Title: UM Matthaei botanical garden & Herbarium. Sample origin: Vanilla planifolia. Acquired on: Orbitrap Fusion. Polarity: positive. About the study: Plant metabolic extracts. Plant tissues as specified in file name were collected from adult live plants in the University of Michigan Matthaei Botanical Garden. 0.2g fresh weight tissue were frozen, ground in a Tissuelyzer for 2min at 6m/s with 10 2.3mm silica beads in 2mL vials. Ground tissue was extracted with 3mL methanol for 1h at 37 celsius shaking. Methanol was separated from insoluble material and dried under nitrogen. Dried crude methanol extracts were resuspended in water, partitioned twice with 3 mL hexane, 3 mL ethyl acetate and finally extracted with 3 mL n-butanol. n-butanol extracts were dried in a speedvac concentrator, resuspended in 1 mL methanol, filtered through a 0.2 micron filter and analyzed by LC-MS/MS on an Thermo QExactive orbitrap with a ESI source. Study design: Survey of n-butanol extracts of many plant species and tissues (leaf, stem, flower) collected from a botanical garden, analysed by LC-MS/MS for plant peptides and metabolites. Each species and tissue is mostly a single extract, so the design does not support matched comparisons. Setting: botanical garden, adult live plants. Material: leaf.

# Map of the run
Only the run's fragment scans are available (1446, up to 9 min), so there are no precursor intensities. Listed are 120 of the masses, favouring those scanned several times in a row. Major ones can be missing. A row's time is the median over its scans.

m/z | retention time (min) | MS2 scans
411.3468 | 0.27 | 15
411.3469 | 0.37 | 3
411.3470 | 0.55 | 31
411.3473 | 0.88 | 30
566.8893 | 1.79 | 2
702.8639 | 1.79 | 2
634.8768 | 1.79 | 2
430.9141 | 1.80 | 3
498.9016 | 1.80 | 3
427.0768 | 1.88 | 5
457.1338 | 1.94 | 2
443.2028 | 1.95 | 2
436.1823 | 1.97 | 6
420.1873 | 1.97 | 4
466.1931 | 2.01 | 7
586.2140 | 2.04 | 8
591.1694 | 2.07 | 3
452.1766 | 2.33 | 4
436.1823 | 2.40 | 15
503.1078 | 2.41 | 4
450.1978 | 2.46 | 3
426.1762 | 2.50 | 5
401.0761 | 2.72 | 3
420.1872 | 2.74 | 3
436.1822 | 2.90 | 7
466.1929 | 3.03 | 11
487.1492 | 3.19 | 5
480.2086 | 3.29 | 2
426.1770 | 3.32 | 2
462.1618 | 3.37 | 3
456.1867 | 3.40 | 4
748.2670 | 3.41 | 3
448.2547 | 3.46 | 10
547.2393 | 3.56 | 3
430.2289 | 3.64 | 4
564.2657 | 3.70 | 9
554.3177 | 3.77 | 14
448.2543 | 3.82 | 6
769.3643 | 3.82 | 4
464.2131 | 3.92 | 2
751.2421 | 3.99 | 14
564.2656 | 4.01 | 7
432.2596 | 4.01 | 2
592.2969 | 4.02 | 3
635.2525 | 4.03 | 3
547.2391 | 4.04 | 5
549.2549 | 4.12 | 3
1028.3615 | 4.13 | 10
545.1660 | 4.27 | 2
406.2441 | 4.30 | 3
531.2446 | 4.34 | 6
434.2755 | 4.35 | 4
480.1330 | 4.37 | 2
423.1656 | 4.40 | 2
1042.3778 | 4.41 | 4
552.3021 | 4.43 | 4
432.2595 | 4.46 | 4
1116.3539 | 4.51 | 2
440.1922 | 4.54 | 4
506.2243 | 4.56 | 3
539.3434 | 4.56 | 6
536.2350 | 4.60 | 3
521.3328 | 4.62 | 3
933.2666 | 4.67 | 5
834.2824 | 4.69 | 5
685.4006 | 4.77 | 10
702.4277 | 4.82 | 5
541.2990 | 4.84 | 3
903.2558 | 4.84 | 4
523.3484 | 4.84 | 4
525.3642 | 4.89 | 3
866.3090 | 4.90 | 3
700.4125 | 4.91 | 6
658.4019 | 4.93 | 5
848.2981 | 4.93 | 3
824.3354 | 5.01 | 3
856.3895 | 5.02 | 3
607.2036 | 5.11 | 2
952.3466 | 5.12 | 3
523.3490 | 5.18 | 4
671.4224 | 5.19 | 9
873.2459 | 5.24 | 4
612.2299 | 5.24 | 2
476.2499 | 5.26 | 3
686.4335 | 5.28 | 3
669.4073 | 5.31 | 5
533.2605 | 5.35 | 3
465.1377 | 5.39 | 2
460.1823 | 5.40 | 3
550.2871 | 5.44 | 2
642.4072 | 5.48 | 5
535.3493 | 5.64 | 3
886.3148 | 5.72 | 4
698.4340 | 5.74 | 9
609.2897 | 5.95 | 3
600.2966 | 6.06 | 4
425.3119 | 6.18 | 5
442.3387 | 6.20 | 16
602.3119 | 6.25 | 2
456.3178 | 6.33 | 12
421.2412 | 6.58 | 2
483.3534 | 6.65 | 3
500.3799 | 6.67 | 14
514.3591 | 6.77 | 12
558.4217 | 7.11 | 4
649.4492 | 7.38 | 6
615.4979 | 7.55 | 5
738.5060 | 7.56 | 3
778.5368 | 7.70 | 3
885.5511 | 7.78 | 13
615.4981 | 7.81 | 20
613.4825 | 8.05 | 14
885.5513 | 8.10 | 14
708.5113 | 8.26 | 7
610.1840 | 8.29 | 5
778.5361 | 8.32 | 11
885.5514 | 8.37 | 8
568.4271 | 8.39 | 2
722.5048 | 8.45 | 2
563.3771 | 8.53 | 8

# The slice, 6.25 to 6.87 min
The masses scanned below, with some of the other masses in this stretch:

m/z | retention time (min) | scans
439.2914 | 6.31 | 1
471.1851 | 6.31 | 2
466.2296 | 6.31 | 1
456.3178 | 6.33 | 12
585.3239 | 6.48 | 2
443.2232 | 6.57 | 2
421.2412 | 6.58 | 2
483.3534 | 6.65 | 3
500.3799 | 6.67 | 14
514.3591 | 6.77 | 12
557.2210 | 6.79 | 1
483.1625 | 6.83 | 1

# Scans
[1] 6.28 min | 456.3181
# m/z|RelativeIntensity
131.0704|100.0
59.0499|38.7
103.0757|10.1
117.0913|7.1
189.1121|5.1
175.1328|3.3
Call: Ion C21H46NO9+, likely [M+NH4]+ of C21H42O9; structure open. Estimated probability 0.99. Likely class: Organooxygen compounds.
Chance of each structure for C21H42O9 [M+NH4]+: CC(O)COC(C)COC(C)COC(C)COC(C)COC(C)COC(C)C(=O)O (in silico): 0.15; CC(O)COC(C)COC(C)COC(C)COC(C)COC(C)COCCC(=O)O: 0.05; none of these: 0.80
Fragment ions: 189.1121 C9H17O4+; 131.0704 C6H11O3+; 117.0913 C6H13O2+; 103.0757 C5H11O2+; 59.0499 C3H7O+

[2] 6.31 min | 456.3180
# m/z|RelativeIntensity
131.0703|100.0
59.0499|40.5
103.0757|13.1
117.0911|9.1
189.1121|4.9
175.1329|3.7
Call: Ion C21H46NO9+, likely [M+NH4]+ of C21H42O9; structure open. Estimated probability 0.99. Likely class: Organooxygen compounds.
Chance of each structure for C21H42O9 [M+NH4]+: CC(O)COC(C)COC(C)COC(C)COC(C)COC(C)COC(C)C(=O)O (in silico): 0.15; CC(O)COC(C)COC(C)COC(C)COC(C)COC(C)COCCC(=O)O: 0.05; none of these: 0.80
Fragment ions: 189.1121 C9H17O4+; 131.0703 C6H11O3+; 117.0911 C6H13O2+; 103.0757 C5H11O2+; 59.0499 C3H7O+

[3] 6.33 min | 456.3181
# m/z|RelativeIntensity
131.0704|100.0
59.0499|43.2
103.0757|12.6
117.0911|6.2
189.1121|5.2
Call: Ion C21H46NO9+, likely [M+NH4]+ of C21H42O9; structure open. Estimated probability 0.99. Likely class: Organooxygen compounds.
Chance of each structure for C21H42O9 [M+NH4]+: CC(O)COC(C)COC(C)COC(C)COC(C)COC(C)COC(C)C(=O)O (in silico): 0.15; CC(O)COC(C)COC(C)COC(C)COC(C)COC(C)COCCC(=O)O: 0.05; none of these: 0.80
Fragment ions: 189.1121 C9H17O4+; 131.0704 C6H11O3+; 117.0911 C6H13O2+; 103.0757 C5H11O2+; 59.0499 C3H7O+

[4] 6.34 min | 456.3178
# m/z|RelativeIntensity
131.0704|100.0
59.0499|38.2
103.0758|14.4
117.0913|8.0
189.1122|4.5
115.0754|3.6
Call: Ion C21H46NO9+, likely [M+NH4]+ of C21H42O9; structure open. Estimated probability 0.99. Likely class: Organooxygen compounds.
Chance of each structure for C21H42O9 [M+NH4]+: CC(O)COC(C)COC(C)COC(C)COC(C)COC(C)COC(C)C(=O)O (in silico): 0.15; CC(O)COC(C)COC(C)COC(C)COC(C)COC(C)COCCC(=O)O: 0.05; none of these: 0.80
Fragment ions: 189.1122 C9H17O4+; 131.0704 C6H11O3+; 117.0913 C6H13O2+; 103.0758 C5H11O2+; 59.0499 C3H7O+

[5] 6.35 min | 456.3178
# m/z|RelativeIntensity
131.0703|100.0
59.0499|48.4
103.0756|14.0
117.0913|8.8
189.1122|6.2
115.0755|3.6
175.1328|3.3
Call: Ion C21H46NO9+, likely [M+NH4]+ of C21H42O9; structure open. Estimated probability 0.99. Likely class: Organooxygen compounds.
Chance of each structure for C21H42O9 [M+NH4]+: CC(O)COC(C)COC(C)COC(C)COC(C)COC(C)COC(C)C(=O)O (in silico): 0.15; CC(O)COC(C)COC(C)COC(C)COC(C)COC(C)COCCC(=O)O: 0.05; none of these: 0.80
Fragment ions: 189.1122 C9H17O4+; 131.0703 C6H11O3+; 117.0913 C6H13O2+; 103.0756 C5H11O2+; 59.0499 C3H7O+

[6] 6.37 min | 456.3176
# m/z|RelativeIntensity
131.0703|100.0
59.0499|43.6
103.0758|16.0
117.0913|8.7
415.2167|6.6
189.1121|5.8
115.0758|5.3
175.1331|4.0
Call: Ion C21H46NO9+, likely [M+NH4]+ of C21H42O9; structure open. Estimated probability 0.99. Likely class: Organooxygen compounds.
Chance of each structure for C21H42O9 [M+NH4]+: CC(O)COC(C)COC(C)COC(C)COC(C)COC(C)COC(C)C(=O)O (in silico): 0.15; CC(O)COC(C)COC(C)COC(C)COC(C)COC(C)COCCC(=O)O: 0.05; none of these: 0.80
Fragment ions: 189.1121 C9H17O4+; 175.1331 C9H19O3+; 131.0703 C6H11O3+; 117.0913 C6H13O2+; 115.0758 C6H11O2+; 103.0758 C5H11O2+; 59.0499 C3H7O+

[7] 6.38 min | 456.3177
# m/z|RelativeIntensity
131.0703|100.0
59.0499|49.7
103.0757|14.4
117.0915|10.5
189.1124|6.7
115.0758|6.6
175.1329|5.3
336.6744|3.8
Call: Ion C21H46NO9+, likely [M+NH4]+ of C21H42O9; structure open. Estimated probability 0.99. Likely class: Organooxygen compounds.
Chance of each structure for C21H42O9 [M+NH4]+: CC(O)COC(C)COC(C)COC(C)COC(C)COC(C)COC(C)C(=O)O (in silico): 0.15; CC(O)COC(C)COC(C)COC(C)COC(C)COC(C)COCCC(=O)O: 0.05; none of these: 0.80
Fragment ions: 189.1124 C9H17O4+; 175.1329 C9H19O3+; 131.0703 C6H11O3+; 117.0915 C6H13O2+; 115.0758 C6H11O2+; 103.0757 C5H11O2+; 59.0499 C3H7O+

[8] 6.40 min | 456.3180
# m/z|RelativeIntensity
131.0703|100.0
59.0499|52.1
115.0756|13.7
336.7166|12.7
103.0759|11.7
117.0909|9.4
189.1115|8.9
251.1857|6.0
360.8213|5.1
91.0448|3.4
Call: Ion C21H46NO9+, likely [M+NH4]+ of C21H42O9; structure open. Estimated probability 0.98. Likely class: Organooxygen compounds.
Chance of each structure for C21H42O9 [M+NH4]+: CC(O)COC(C)COC(C)COC(C)COC(C)COC(C)COC(C)C(=O)O (in silico): 0.15; CC(O)COC(C)COC(C)COC(C)COC(C)COC(C)COCCC(=O)O: 0.05; none of these: 0.80
Fragment ions: 251.1857 C12H27O5+; 189.1115 C9H17O4+; 131.0703 C6H11O3+; 117.0909 C6H13O2+; 115.0756 C6H11O2+; 103.0759 C5H11O2+; 59.0499 C3H7O+

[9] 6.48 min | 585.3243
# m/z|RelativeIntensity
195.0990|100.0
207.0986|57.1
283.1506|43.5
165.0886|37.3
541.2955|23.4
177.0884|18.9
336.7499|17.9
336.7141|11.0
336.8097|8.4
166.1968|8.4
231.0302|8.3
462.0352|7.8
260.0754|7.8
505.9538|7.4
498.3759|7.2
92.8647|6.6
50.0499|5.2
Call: Ion C28H50NaO11+, likely [M+Na]+ of C28H50O11; structure open. This ion alone may not settle the call. Estimated probability 0.86.
Fragment ions: 283.1506 C13H24NaO5+; 231.0302 C12H7O5+; 207.0986 C10H16NaO3+; 195.0990 C9H16NaO3+; 177.0884 C9H14NaO2+; 165.0886 C8H14NaO2+

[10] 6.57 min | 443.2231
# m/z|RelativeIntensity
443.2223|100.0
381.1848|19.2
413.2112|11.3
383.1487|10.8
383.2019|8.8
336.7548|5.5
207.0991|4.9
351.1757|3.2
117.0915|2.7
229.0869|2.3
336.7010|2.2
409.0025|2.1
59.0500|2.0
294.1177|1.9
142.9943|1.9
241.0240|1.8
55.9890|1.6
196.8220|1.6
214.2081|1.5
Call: Tentative composition C16H32N6NaO7+. Estimated probability 0.66.
Fragment ions: 443.2223 precursor; 413.2112 C15H30N6NaO6+ loss of CH2O; 383.2019 C14H28N6NaO5+ loss of C2H4O2; 381.1848 C14H26N6NaO5+ loss of C2H6O2; 351.1757 C13H24N6NaO4+ loss of C3H8O3; 294.1177 C10H17N5NaO4+ loss of C6H15NO3; 117.0915 C6H13O2+; 59.0500 C3H7O+

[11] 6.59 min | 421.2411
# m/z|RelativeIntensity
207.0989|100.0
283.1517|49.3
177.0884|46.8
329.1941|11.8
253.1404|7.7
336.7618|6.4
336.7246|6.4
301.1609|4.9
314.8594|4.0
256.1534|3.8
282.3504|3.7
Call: Likely COCOCN(COC)c1nc(N(COC)COC)nc(N(COC)COC)n1 (C16H32N6O7, [M+H]+). Estimated probability 0.74.
Chance of each structure for C16H32N6O7 [M+H]+: COCOCN(COC)c1nc(N(COC)COC)nc(N(COC)COC)n1: 0.74; none of these: 0.26
Fragment ions: 329.1941 C13H25N6O4+ loss of C3H8O3; 301.1609 C11H21N6O4+ loss of C5H12O3; 283.1517 C10H23N2O7+ loss of C6H10N4; 253.1404 C9H21N2O6+ loss of C7H12N4O; 207.0989 C8H11N6O+; 177.0884 C7H9N6+

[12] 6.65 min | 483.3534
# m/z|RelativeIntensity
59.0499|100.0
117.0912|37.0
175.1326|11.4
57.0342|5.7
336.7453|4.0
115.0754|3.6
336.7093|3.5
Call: [M+H]+ of PPG (8) (C24H50O9); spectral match. CC(CO)OCC(C)OCC(C)OCC(C)OCC(C)OCC(C)OCC(C)OCC(C)O.
Fragment ions: 175.1326 C9H19O3+; 117.0912 C6H13O2+; 115.0754 C6H11O2+; 59.0499 C3H7O+; 57.0342 C3H5O+

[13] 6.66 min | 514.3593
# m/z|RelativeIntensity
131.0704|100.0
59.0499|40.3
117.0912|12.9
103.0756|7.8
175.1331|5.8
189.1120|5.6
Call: Ion C24H52NO10+, likely [M+NH4]+ of C24H48O10; structure open. Estimated probability 0.98.
Chance of each structure for C24H48O10 [M+NH4]+: CC(O)COC(C)COC(C)COC(C)COC(C)COC(C)COC(C)COC(C)C(=O)O (in silico): 0.16; CC(O)COC(C)COC(C)COC(C)C(=O)OC(C)COC(C)COC(C)COC(C)CO: 0.08; CC(O)COC(C)COC(C)COC(C)COC(C)COC(C)COC(C)COCCC(=O)O: 0.04; none of these: 0.72
Fragment ions: 189.1120 C9H17O4+; 175.1331 C9H19O3+; 131.0704 C6H11O3+; 117.0912 C6H13O2+; 103.0756 C5H11O2+; 59.0499 C3H7O+

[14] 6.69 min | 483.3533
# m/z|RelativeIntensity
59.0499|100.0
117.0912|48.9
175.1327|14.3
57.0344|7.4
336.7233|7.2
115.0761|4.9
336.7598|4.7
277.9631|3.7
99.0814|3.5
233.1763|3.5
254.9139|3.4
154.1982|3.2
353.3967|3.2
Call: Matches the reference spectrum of PPG (8). Formula C24H50O9, ion [M+H]+, structure CC(O)COC(C)COC(C)COC(C)COC(C)COC(C)COC(C)COC(C)CO.
Fragment ions: 175.1327 C9H19O3+; 117.0912 C6H13O2+; 115.0761 C6H11O2+; 99.0814 C6H11O+; 59.0499 C3H7O+; 57.0344 C3H5O+

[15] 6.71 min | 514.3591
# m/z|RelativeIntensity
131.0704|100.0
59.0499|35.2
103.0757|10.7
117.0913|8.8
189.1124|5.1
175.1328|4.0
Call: Ion C24H52NO10+, likely [M+NH4]+ of C24H48O10; structure open. Estimated probability 0.98.
Chance of each structure for C24H48O10 [M+NH4]+: CC(O)COC(C)COC(C)COC(C)COC(C)COC(C)COC(C)COC(C)C(=O)O (in silico): 0.16; CC(O)COC(C)COC(C)COC(C)C(=O)OC(C)COC(C)COC(C)COC(C)CO: 0.08; CC(O)COC(C)COC(C)COC(C)COC(C)COC(C)COC(C)COCCC(=O)O: 0.04; none of these: 0.72
Fragment ions: 189.1124 C9H17O4+; 131.0704 C6H11O3+; 117.0913 C6H13O2+; 103.0757 C5H11O2+; 59.0499 C3H7O+

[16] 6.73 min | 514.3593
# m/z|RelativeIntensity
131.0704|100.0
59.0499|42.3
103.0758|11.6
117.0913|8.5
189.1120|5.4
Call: Ion C24H52NO10+, likely [M+NH4]+ of C24H48O10; structure open. Estimated probability 0.98.
Chance of each structure for C24H48O10 [M+NH4]+: CC(O)COC(C)COC(C)COC(C)COC(C)COC(C)COC(C)COC(C)C(=O)O (in silico): 0.16; CC(O)COC(C)COC(C)COC(C)C(=O)OC(C)COC(C)COC(C)COC(C)CO: 0.08; CC(O)COC(C)COC(C)COC(C)COC(C)COC(C)COC(C)COCCC(=O)O: 0.04; none of these: 0.72
Fragment ions: 189.1120 C9H17O4+; 131.0704 C6H11O3+; 117.0913 C6H13O2+; 103.0758 C5H11O2+; 59.0499 C3H7O+

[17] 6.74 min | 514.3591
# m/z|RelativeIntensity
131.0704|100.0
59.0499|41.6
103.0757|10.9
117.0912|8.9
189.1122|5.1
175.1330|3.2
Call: Ion C24H52NO10+, likely [M+NH4]+ of C24H48O10; structure open. Estimated probability 0.98.
Chance of each structure for C24H48O10 [M+NH4]+: CC(O)COC(C)COC(C)COC(C)COC(C)COC(C)COC(C)COC(C)C(=O)O (in silico): 0.16; CC(O)COC(C)COC(C)COC(C)C(=O)OC(C)COC(C)COC(C)COC(C)CO: 0.08; CC(O)COC(C)COC(C)COC(C)COC(C)COC(C)COC(C)COCCC(=O)O: 0.04; none of these: 0.72
Fragment ions: 189.1122 C9H17O4+; 131.0704 C6H11O3+; 117.0912 C6H13O2+; 103.0757 C5H11O2+; 59.0499 C3H7O+

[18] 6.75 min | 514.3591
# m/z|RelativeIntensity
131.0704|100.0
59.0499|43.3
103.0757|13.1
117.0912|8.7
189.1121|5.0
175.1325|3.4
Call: Ion C24H52NO10+, likely [M+NH4]+ of C24H48O10; structure open. Estimated probability 0.98.
Chance of each structure for C24H48O10 [M+NH4]+: CC(O)COC(C)COC(C)COC(C)COC(C)COC(C)COC(C)COC(C)C(=O)O (in silico): 0.16; CC(O)COC(C)COC(C)COC(C)C(=O)OC(C)COC(C)COC(C)COC(C)CO: 0.08; CC(O)COC(C)COC(C)COC(C)COC(C)COC(C)COC(C)COCCC(=O)O: 0.04; none of these: 0.72
Fragment ions: 189.1121 C9H17O4+; 131.0704 C6H11O3+; 117.0912 C6H13O2+; 103.0757 C5H11O2+; 59.0499 C3H7O+

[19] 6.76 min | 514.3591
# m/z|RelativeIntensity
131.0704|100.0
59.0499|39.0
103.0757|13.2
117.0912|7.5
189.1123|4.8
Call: Ion C24H52NO10+, likely [M+NH4]+ of C24H48O10; structure open. Estimated probability 0.98.
Chance of each structure for C24H48O10 [M+NH4]+: CC(O)COC(C)COC(C)COC(C)COC(C)COC(C)COC(C)COC(C)C(=O)O (in silico): 0.16; CC(O)COC(C)COC(C)COC(C)C(=O)OC(C)COC(C)COC(C)COC(C)CO: 0.08; CC(O)COC(C)COC(C)COC(C)COC(C)COC(C)COC(C)COCCC(=O)O: 0.04; none of these: 0.72
Fragment ions: 189.1123 C9H17O4+; 131.0704 C6H11O3+; 117.0912 C6H13O2+; 103.0757 C5H11O2+; 59.0499 C3H7O+

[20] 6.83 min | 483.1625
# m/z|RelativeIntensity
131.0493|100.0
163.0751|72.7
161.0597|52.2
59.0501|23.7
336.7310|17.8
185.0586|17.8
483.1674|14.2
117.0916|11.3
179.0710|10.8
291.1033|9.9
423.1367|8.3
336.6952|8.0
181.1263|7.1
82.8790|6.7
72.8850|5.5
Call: Ion C24H28NaO9+, likely [M+Na]+ of C24H28O9; structure open. Estimated probability 0.92.
Chance of each structure for C24H28O9 [M+Na]+: COc1cc(C(O)C(COC(C)=O)Oc2ccc(C=CCOC(C)=O)cc2OC)ccc1O: 0.50; COc1cc(C(O)C(COC(C)=O)Oc2ccc(C=CCOC(C)=O)cc2)cc(OC)c1O: 0.04; none of these: 0.46
Fragment ions: 483.1674 precursor; 291.1033 C19H15O3+; 179.0710 C10H11O3+; 163.0751 C10H11O2+; 161.0597 C10H9O2+; 131.0493 C9H7O+; 117.0916 C6H13O2+; 59.0501 C3H7O+

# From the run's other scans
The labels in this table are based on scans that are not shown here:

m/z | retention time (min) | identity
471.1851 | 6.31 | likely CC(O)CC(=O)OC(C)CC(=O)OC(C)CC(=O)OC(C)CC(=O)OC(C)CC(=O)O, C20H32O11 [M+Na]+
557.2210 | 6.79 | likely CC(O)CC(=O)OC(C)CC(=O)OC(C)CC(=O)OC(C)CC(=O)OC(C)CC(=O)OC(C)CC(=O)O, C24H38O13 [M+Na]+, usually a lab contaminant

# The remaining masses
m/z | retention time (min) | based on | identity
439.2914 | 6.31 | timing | probably [M+H]+ of the molecule that gives 456.3178 (C21H42O9)
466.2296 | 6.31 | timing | probably [M+NH4]+ of the molecule that gives 471.1851 (C20H32O11)
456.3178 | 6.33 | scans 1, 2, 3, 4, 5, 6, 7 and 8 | probably C21H42O9 [M+NH4]+
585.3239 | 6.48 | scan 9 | probably C28H50O11 [M+Na]+
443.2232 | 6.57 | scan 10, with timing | probably [M+Na]+ of the molecule that gives 421.2412 (likely COCOCN(COC)c1nc(N(COC)COC)nc(N(COC)COC)n1), usually a lab contaminant
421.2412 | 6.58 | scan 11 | likely COCOCN(COC)c1nc(N(COC)COC)nc(N(COC)COC)n1, C16H32N6O7 [M+H]+, usually a lab contaminant
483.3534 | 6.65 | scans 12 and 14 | putatively PPG (8), C24H50O9 [M+H]+, usually a lab contaminant
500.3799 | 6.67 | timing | probably [M+NH4]+ of the molecule that gives 483.3534 (putatively PPG (8)), usually a lab contaminant
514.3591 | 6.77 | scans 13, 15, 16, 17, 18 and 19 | probably C24H48O10 [M+NH4]+
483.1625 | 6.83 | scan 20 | probably C24H28O9 [M+Na]+

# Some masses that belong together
- At 6.31 min, 2 masses probably come from one molecule, likely CC(O)CC(=O)OC(C)CC(=O)OC(C)CC(=O)OC(C)CC(=O)OC(C)CC(=O)O (C20H32O11): 471.1851 [M+Na]+ and 466.2296 [M+NH4]+.
- At 6.33 min, 2 masses probably come from one molecule, C21H42O9: 456.3178 [M+NH4]+ and 439.2914 [M+H]+.
- At 6.58 min, 2 masses probably come from one molecule, likely COCOCN(COC)c1nc(N(COC)COC)nc(N(COC)COC)n1 (C16H32N6O7), usually a lab contaminant: 421.2412 [M+H]+ and 443.2232 [M+Na]+.
- At 6.65 min, 2 masses probably come from one molecule, putatively PPG (8) (C24H50O9), usually a lab contaminant: 483.3534 [M+H]+ and 500.3799 [M+NH4]+.